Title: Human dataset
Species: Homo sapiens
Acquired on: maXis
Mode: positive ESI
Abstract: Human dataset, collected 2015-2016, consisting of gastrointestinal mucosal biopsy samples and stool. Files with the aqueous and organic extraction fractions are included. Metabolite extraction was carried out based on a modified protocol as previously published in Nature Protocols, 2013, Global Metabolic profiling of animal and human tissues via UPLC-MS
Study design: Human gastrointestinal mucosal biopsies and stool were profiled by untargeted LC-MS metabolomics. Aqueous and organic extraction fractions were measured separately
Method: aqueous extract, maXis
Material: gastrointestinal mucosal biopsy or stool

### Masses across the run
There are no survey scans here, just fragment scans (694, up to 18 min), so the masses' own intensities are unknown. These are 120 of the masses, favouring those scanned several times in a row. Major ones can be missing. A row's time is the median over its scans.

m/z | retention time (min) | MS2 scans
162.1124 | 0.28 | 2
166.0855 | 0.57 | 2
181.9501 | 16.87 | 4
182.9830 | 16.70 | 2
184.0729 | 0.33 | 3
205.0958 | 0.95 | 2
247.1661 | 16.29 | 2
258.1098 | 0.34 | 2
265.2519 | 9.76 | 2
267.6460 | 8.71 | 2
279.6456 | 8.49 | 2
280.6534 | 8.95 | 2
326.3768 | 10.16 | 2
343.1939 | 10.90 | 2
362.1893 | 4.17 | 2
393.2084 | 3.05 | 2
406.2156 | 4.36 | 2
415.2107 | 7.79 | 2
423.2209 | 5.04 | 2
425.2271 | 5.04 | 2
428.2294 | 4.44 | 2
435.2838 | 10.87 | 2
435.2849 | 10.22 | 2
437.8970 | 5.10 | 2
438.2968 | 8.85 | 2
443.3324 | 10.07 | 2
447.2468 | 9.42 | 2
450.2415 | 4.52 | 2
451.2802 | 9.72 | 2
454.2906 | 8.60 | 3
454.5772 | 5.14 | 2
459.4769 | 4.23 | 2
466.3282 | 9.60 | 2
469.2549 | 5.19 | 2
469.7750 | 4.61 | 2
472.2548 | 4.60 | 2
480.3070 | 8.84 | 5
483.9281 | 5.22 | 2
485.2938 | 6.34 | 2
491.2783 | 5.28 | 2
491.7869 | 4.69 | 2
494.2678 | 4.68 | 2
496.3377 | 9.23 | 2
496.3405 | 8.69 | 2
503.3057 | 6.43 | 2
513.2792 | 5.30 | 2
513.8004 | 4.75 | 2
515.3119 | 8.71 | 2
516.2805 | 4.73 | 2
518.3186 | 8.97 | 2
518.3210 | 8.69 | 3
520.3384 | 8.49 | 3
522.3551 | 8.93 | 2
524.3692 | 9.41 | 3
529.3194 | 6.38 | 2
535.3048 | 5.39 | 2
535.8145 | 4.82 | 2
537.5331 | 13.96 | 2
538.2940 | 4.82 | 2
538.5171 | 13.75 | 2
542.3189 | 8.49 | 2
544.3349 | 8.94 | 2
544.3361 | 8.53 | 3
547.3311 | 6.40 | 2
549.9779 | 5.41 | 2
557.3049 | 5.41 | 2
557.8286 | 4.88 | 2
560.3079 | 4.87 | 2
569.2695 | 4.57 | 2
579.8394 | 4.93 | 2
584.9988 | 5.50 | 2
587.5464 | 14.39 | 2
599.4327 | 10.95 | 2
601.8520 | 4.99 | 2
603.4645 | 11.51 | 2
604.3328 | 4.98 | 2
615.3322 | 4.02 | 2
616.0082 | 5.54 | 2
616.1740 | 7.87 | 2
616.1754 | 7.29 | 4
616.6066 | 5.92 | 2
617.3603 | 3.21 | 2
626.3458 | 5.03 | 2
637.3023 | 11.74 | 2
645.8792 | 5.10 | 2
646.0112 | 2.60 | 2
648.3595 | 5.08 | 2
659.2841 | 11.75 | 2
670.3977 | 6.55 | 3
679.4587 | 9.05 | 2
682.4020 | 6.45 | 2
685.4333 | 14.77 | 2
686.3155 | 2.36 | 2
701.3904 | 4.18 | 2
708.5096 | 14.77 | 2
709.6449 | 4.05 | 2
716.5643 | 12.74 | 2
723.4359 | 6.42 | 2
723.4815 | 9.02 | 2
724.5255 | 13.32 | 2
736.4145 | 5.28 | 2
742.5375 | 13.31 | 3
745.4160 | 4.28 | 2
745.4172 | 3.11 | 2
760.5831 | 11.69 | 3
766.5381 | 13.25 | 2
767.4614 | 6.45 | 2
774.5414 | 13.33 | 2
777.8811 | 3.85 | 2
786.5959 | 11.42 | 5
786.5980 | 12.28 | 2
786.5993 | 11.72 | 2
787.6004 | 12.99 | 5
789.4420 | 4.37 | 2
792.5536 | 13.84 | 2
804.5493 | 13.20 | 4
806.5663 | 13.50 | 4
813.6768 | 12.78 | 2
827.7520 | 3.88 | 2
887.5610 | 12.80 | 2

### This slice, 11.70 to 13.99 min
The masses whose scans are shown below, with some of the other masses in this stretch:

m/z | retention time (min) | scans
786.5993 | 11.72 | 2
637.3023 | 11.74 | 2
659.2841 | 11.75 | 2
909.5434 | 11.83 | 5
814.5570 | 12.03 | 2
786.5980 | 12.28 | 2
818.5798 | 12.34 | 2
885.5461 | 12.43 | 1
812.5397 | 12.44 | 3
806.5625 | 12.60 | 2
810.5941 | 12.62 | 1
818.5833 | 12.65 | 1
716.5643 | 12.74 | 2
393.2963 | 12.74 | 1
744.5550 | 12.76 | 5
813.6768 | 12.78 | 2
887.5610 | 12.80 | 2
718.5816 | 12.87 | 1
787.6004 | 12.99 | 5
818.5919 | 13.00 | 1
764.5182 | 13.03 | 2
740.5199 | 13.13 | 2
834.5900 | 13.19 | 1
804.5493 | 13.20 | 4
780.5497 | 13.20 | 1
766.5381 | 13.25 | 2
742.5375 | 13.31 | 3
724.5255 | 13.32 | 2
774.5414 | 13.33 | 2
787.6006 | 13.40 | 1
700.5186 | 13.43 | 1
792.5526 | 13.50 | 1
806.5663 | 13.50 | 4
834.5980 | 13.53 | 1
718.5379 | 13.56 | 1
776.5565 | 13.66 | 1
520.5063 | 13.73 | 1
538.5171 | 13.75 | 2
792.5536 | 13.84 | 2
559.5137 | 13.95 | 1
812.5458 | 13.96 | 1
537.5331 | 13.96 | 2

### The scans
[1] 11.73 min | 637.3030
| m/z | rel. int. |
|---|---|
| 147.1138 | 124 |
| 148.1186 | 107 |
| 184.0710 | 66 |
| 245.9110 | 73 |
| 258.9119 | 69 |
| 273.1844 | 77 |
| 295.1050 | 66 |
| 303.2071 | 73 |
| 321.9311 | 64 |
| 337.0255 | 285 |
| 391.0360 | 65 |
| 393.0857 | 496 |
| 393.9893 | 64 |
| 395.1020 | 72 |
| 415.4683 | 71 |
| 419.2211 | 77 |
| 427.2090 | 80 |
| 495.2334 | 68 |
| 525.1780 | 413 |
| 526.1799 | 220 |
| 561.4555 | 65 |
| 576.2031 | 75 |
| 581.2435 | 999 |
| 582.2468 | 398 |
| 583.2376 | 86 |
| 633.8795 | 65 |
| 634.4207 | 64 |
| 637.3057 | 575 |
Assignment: Best ion formula, uncertain: C23H46N6NaO13+.
Fragment ions: m/z 184.0710 C7H10N3O3+ | m/z 273.1844 C18H25O2+ | m/z 525.1780 C15H30N6NaO13+ | m/z 637.3057 C23H46N6NaO13+ (precursor)

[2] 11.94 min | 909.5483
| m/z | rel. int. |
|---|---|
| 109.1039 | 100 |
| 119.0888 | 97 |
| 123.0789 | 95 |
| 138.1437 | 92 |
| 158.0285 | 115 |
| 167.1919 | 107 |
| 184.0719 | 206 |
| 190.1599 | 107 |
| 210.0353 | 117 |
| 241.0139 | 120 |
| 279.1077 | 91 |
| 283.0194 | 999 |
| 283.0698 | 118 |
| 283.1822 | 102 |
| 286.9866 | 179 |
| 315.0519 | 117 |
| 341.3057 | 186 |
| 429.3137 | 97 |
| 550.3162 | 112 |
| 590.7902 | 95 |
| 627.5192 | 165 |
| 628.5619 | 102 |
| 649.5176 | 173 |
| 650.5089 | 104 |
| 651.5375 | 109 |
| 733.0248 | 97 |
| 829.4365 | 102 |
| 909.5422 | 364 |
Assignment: Best ion formula, uncertain: C47H83NaO13P+.
Fragment ions: m/z 279.1077 C11H19O8+ | m/z 341.3057 C21H41O3+ | m/z 909.5422 C47H83NaO13P+ (precursor)

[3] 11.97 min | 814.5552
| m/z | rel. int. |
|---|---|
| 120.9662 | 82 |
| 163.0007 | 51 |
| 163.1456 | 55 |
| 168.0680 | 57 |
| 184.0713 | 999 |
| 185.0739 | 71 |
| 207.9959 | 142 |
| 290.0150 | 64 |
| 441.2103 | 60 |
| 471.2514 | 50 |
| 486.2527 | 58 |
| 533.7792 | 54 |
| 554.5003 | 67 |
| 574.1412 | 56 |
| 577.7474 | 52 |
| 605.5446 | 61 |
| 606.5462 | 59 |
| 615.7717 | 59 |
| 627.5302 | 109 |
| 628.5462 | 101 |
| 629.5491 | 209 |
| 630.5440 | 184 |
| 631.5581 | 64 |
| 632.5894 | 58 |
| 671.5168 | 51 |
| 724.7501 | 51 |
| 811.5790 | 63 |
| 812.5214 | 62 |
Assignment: Best ion formula, uncertain: C42H82NNaO10P+.
Fragment ions: m/z 207.9959 C3H8NNaO6P+

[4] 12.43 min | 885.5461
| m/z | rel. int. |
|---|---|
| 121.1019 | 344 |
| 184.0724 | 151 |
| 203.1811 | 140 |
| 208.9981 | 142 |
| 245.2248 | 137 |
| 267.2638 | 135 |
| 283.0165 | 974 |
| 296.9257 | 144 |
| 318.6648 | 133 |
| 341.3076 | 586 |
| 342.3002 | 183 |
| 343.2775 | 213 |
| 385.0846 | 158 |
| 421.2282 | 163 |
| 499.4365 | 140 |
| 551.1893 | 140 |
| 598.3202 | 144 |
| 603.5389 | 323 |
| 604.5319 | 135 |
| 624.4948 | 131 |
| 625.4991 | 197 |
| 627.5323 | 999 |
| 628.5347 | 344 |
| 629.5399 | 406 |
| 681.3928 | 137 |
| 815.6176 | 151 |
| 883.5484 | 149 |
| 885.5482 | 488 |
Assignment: Best ion formula, uncertain: C45H83NaO13P+.
Fragment ions: m/z 121.1019 C9H13+ | m/z 885.5482 C45H83NaO13P+ (precursor)

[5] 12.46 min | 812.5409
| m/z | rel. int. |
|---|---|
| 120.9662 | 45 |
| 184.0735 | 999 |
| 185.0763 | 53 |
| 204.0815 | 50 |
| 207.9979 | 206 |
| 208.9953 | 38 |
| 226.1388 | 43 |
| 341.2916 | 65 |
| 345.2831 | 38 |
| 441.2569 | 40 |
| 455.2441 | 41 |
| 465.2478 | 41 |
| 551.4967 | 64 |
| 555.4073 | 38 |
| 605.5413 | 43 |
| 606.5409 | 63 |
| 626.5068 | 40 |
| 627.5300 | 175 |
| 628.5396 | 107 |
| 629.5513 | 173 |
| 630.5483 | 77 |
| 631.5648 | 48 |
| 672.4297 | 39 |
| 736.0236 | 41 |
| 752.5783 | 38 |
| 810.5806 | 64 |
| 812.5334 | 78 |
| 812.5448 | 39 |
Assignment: Likely formula C44H78NO10P ([M+H]+, ion C44H79NO10P+).
Fragment ions: m/z 184.0735 C5H15NO4P+ | m/z 204.0815 C15H10N+ | m/z 606.5409 C38H72NO4+ | m/z 628.5396 C37H75NO4P+ | m/z 629.5513 C41H73O4+ | m/z 631.5648 C41H75O4+ | m/z 812.5334 C44H79NO10P+ (precursor) | m/z 812.5448 C44H79NO10P+ (precursor)

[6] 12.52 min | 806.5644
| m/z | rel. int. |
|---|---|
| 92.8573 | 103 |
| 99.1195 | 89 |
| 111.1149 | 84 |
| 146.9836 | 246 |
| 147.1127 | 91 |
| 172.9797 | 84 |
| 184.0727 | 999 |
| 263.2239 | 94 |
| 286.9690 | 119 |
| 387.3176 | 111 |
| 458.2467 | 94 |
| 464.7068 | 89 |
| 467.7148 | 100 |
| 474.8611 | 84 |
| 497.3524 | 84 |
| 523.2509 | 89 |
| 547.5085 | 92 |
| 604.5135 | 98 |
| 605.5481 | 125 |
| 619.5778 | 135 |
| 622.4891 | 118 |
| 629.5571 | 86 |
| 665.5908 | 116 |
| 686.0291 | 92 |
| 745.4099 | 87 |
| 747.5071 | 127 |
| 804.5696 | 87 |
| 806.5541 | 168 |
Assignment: Best ion formula, uncertain: C46H81NO8P+. Class: Glycerophospholipids.
Fragment ions: m/z 146.9836 C4H4O4P+ | m/z 184.0727 C5H15NO4P+ | m/z 547.5085 C36H67O3+ | m/z 605.5481 C39H73O4+ | m/z 619.5778 C44H75O+ | m/z 622.4891 C37H69NO4P+

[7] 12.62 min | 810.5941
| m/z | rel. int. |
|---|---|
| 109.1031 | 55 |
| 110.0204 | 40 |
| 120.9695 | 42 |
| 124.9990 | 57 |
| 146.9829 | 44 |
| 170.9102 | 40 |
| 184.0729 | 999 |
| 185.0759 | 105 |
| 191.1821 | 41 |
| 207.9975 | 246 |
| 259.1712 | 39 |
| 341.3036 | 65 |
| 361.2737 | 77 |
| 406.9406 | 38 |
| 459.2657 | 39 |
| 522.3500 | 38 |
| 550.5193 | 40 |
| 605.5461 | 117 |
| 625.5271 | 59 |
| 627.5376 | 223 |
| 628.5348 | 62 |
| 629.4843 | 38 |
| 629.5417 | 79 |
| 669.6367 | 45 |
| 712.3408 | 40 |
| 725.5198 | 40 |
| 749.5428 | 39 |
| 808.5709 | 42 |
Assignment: Likely formula C46H84NO8P ([M+H]+, ion C46H85NO8P+).
Fragment ions: m/z 120.9695 C2H2O4P+ | m/z 124.9990 C2H6O4P+ | m/z 146.9829 C4H4O4P+ | m/z 184.0729 C5H15NO4P+ | m/z 341.3036 C21H41O3+ | m/z 361.2737 C23H37O3+ | m/z 550.5193 C35H68NO3+ | m/z 605.5461 C39H73O4+ | m/z 627.5376 C41H71O4+ | m/z 725.5198 C45H74O5P+

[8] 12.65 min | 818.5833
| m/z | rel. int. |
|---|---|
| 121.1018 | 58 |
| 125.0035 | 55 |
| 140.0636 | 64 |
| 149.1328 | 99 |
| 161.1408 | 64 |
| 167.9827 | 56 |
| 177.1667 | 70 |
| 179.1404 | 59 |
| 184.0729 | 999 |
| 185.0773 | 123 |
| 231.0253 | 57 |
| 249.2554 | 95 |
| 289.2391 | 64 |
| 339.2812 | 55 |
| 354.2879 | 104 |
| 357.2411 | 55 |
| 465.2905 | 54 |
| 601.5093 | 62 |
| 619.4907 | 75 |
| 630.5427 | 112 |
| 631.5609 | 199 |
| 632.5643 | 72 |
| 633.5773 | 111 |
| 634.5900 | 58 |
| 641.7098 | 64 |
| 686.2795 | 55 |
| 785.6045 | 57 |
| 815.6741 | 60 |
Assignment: Likely formula C44H84NO10P ([M+H]+, ion C44H85NO10P+).
Fragment ions: m/z 121.1018 C9H13+ | m/z 149.1328 C11H17+ | m/z 184.0729 C5H15NO4P+ | m/z 231.0253 C5H12O8P+ | m/z 249.2554 C18H33+ | m/z 619.4907 C38H67O6+ | m/z 630.5427 C40H72NO4+ | m/z 633.5773 C41H77O4+ | m/z 634.5900 C37H81NO4P+

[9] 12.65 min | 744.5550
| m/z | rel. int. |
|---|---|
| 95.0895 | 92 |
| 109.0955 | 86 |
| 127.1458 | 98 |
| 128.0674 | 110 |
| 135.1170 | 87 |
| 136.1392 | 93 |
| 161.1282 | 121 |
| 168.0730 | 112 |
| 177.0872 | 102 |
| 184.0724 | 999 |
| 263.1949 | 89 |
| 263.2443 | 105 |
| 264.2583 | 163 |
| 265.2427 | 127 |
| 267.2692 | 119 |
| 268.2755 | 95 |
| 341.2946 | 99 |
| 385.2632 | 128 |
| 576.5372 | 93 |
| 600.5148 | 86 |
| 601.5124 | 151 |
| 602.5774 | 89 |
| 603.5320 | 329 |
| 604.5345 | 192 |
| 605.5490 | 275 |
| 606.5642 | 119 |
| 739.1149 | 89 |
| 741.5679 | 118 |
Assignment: Best ion formula, uncertain: C41H79NO8P+. Class: Glycerophospholipids.
Fragment ions: m/z 135.1170 C10H15+ | m/z 184.0724 C5H15NO4P+ | m/z 267.2692 C18H35O+ | m/z 603.5320 C39H71O4+ | m/z 605.5490 C39H73O4+

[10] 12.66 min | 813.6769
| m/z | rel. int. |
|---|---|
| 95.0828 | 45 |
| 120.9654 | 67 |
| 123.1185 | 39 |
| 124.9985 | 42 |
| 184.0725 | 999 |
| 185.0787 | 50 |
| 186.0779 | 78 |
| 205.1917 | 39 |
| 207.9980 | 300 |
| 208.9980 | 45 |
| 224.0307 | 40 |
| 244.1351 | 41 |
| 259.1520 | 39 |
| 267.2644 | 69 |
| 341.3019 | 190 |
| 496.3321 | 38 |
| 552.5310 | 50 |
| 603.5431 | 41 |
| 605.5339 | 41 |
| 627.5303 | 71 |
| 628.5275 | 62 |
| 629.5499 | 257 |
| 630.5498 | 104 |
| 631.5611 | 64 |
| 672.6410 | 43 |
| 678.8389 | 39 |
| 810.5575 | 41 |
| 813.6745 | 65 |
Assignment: Likely formula C47H93N2O6P ([M+H]+, ion C47H94N2O6P+).
Fragment ions: m/z 184.0725 C5H15NO4P+ | m/z 208.9980 C9H6O4P+ | m/z 224.0307 C6H11NO6P+ | m/z 341.3019 C21H41O3+ | m/z 552.5310 C35H70NO3+ | m/z 605.5339 C34H74N2O4P+ | m/z 672.6410 C41H87NO3P+ | m/z 813.6745 C47H94N2O6P+ (precursor)

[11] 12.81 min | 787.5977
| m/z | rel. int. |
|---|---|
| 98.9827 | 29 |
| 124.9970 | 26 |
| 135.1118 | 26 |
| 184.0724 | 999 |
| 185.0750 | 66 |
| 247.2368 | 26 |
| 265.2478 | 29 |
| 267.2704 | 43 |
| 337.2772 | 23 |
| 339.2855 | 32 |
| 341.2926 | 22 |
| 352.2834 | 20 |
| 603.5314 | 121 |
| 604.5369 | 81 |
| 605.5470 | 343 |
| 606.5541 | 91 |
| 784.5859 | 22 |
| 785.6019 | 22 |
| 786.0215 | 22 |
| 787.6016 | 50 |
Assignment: Best ion formula, uncertain: C44H85NO8P+. What was isolated is the M+1 isotope of that ion.

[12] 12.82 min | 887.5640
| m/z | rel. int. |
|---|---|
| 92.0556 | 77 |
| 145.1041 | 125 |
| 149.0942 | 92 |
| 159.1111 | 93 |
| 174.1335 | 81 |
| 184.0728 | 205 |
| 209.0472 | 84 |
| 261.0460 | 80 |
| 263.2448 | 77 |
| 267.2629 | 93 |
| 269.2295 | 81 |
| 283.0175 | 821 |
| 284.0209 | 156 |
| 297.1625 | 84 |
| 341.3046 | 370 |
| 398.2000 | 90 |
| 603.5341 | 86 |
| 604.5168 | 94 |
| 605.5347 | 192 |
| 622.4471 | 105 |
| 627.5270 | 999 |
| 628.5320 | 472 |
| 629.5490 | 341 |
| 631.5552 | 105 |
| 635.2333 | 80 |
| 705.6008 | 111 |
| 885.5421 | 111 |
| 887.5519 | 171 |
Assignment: Best ion formula, uncertain: C47H84O13P+. A better scan would help confirm this.
Fragment ions: m/z 341.3046 C21H41O3+ | m/z 603.5341 C39H71O4+ | m/z 605.5347 C35H73O7+ | m/z 629.5490 C41H73O4+ | m/z 705.6008 C44H81O6+ | m/z 887.5519 C47H84O13P+ (precursor)

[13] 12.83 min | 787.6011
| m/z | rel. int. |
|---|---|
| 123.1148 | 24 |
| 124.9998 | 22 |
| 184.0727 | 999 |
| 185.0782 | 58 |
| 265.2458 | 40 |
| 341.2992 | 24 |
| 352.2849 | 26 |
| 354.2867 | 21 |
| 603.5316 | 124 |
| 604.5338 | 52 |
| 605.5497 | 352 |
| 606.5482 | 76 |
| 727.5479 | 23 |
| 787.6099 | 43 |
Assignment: Best ion formula, uncertain: C44H85NO8P+. What was isolated is the M+1 isotope of that ion.

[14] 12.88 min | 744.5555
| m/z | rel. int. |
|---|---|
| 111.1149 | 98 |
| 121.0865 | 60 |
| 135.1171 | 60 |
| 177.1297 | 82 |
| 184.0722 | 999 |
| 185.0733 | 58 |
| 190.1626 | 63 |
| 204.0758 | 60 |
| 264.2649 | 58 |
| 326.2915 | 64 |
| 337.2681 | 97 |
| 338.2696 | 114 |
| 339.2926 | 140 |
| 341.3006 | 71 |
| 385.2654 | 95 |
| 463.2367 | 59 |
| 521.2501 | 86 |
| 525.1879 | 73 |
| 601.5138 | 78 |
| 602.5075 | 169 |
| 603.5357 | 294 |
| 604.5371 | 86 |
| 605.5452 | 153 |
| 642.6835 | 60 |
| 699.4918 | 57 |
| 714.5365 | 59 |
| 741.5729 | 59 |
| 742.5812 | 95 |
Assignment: Best ion formula, uncertain: C41H79NO8P+.
Fragment ions: m/z 121.0865 C5H13O3+ | m/z 135.1171 C10H15+ | m/z 184.0722 C5H15NO4P+ | m/z 338.2696 C20H36NO3+ | m/z 603.5357 C39H71O4+ | m/z 699.4918 C39H72O8P+ (C2H7N lost) | m/z 714.5365 C40H77NO7P+ (CH2O lost)

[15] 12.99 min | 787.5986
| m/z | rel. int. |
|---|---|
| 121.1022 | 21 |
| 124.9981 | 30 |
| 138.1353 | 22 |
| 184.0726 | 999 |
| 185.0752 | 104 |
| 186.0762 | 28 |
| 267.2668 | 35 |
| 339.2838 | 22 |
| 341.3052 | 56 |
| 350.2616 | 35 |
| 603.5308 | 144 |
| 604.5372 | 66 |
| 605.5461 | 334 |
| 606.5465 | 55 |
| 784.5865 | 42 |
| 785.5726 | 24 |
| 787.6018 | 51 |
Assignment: Best ion formula, uncertain: C44H85NO8P+. What was isolated is the M+1 isotope of that ion.

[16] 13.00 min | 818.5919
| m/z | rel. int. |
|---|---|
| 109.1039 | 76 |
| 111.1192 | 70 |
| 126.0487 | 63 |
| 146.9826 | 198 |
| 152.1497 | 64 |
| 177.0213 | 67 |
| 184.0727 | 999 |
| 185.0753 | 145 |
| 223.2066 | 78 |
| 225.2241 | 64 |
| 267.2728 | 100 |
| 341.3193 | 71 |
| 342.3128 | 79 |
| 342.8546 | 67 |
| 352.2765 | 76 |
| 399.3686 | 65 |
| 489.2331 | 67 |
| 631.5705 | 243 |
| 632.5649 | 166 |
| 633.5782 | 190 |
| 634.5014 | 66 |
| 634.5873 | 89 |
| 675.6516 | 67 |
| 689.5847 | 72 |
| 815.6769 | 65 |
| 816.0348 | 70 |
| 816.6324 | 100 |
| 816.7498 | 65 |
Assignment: Probably PC 36:2;O2, C44H84NO10P, as [M+H]+.
Fragment ions: m/z 146.9826 C4H4O4P+ | m/z 184.0727 C5H15NO4P+ | m/z 223.2066 C15H27O+ | m/z 341.3193 C25H41+ | m/z 342.3128 C24H40N+ | m/z 633.5782 C41H77O4+ | m/z 634.5014 C38H68NO6+ | m/z 634.5873 C37H81NO4P+

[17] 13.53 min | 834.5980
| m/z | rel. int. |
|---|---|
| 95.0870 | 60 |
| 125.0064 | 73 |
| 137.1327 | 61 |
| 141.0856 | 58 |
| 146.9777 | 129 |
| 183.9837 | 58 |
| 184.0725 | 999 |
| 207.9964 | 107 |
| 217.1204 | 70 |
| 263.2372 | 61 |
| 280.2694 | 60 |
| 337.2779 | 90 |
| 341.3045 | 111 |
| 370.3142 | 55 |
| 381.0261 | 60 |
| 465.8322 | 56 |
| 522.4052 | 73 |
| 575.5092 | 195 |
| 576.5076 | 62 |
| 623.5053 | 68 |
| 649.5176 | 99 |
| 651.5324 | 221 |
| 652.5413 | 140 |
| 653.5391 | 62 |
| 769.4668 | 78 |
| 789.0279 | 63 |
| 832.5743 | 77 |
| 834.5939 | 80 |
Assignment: Likely formula C48H84NO8P ([M+H]+, ion C48H85NO8P+). Class: Glycerophospholipids.
Fragment ions: m/z 137.1327 C10H17+ | m/z 184.0725 C5H15NO4P+ | m/z 217.1204 C14H17O2+ | m/z 263.2372 C18H31O+ | m/z 341.3045 C21H41O3+ | m/z 522.4052 C31H57NO3P+ | m/z 623.5053 C41H67O4+ | m/z 834.5939 C48H85NO8P+ (precursor)

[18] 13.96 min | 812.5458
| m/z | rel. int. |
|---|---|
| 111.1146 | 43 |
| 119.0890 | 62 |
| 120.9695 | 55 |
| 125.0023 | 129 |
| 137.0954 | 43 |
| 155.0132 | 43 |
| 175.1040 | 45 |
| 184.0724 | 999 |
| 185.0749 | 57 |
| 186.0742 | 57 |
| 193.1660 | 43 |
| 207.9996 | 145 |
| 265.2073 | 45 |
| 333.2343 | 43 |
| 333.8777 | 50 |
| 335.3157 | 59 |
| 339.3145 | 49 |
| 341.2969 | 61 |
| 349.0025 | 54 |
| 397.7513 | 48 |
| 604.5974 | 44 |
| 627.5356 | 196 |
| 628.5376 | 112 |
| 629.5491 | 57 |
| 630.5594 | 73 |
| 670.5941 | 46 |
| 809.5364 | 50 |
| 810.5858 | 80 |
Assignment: Likely formula C44H78NO10P ([M+H]+, ion C44H79NO10P+).
Fragment ions: m/z 120.9695 C2H2O4P+ | m/z 137.0954 C9H13O+ | m/z 184.0724 C5H15NO4P+ | m/z 207.9996 C5H7NO6P+ | m/z 627.5356 C41H71O4+ | m/z 628.5376 C37H75NO4P+ | m/z 629.5491 C41H73O4+

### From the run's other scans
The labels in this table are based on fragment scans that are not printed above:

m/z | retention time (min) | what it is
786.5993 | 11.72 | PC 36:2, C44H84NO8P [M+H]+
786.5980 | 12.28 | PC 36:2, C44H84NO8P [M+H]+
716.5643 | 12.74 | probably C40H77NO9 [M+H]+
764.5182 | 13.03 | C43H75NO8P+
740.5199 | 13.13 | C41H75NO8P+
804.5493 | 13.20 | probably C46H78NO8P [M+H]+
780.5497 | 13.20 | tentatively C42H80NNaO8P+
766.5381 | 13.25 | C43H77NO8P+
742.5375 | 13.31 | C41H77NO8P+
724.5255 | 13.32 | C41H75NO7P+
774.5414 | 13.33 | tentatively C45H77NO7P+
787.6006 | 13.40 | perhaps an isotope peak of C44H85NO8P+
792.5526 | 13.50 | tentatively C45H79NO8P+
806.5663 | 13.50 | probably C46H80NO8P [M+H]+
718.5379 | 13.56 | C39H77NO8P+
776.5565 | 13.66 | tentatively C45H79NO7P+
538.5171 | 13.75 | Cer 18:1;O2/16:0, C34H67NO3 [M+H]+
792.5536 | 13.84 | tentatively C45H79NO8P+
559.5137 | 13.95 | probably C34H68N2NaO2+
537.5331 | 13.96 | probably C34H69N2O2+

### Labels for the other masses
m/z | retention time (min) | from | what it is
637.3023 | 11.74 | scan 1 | tentatively C23H46N6NaO13+
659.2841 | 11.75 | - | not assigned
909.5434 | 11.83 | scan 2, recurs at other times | tentatively C47H83NaO13P+ (perhaps background, or a peak's tail)
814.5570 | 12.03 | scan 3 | tentatively C42H82NNaO10P+
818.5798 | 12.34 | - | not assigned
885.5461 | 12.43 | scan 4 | tentatively C45H83NaO13P+
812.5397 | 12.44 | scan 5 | probably C44H78NO10P [M+H]+
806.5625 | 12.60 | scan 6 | tentatively C46H81NO8P+
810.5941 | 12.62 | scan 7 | probably C46H84NO8P [M+H]+
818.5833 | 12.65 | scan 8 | probably C44H84NO10P [M+H]+
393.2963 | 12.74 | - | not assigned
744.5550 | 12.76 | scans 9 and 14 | tentatively C41H79NO8P+
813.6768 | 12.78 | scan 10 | probably C47H93N2O6P [M+H]+
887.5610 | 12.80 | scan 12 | tentatively C47H84O13P+
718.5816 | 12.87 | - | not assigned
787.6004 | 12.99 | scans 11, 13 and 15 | perhaps an isotope peak of C44H85NO8P+
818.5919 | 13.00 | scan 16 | likely PC 36:2;O2, C44H84NO10P [M+H]+
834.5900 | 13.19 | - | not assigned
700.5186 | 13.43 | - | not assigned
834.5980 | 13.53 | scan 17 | probably C48H84NO8P [M+H]+
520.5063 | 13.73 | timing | probably [M+H-H2O]+ of the molecule that gives 538.5171 (Cer 18:1;O2/16:0)
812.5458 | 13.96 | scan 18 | probably C44H78NO10P [M+H]+

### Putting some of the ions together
- At 13.75 min, 2 masses probably come from one molecule, Cer 18:1;O2/16:0 (C34H67NO3): 538.5171 [M+H]+ and 520.5063 [M+H-H2O]+.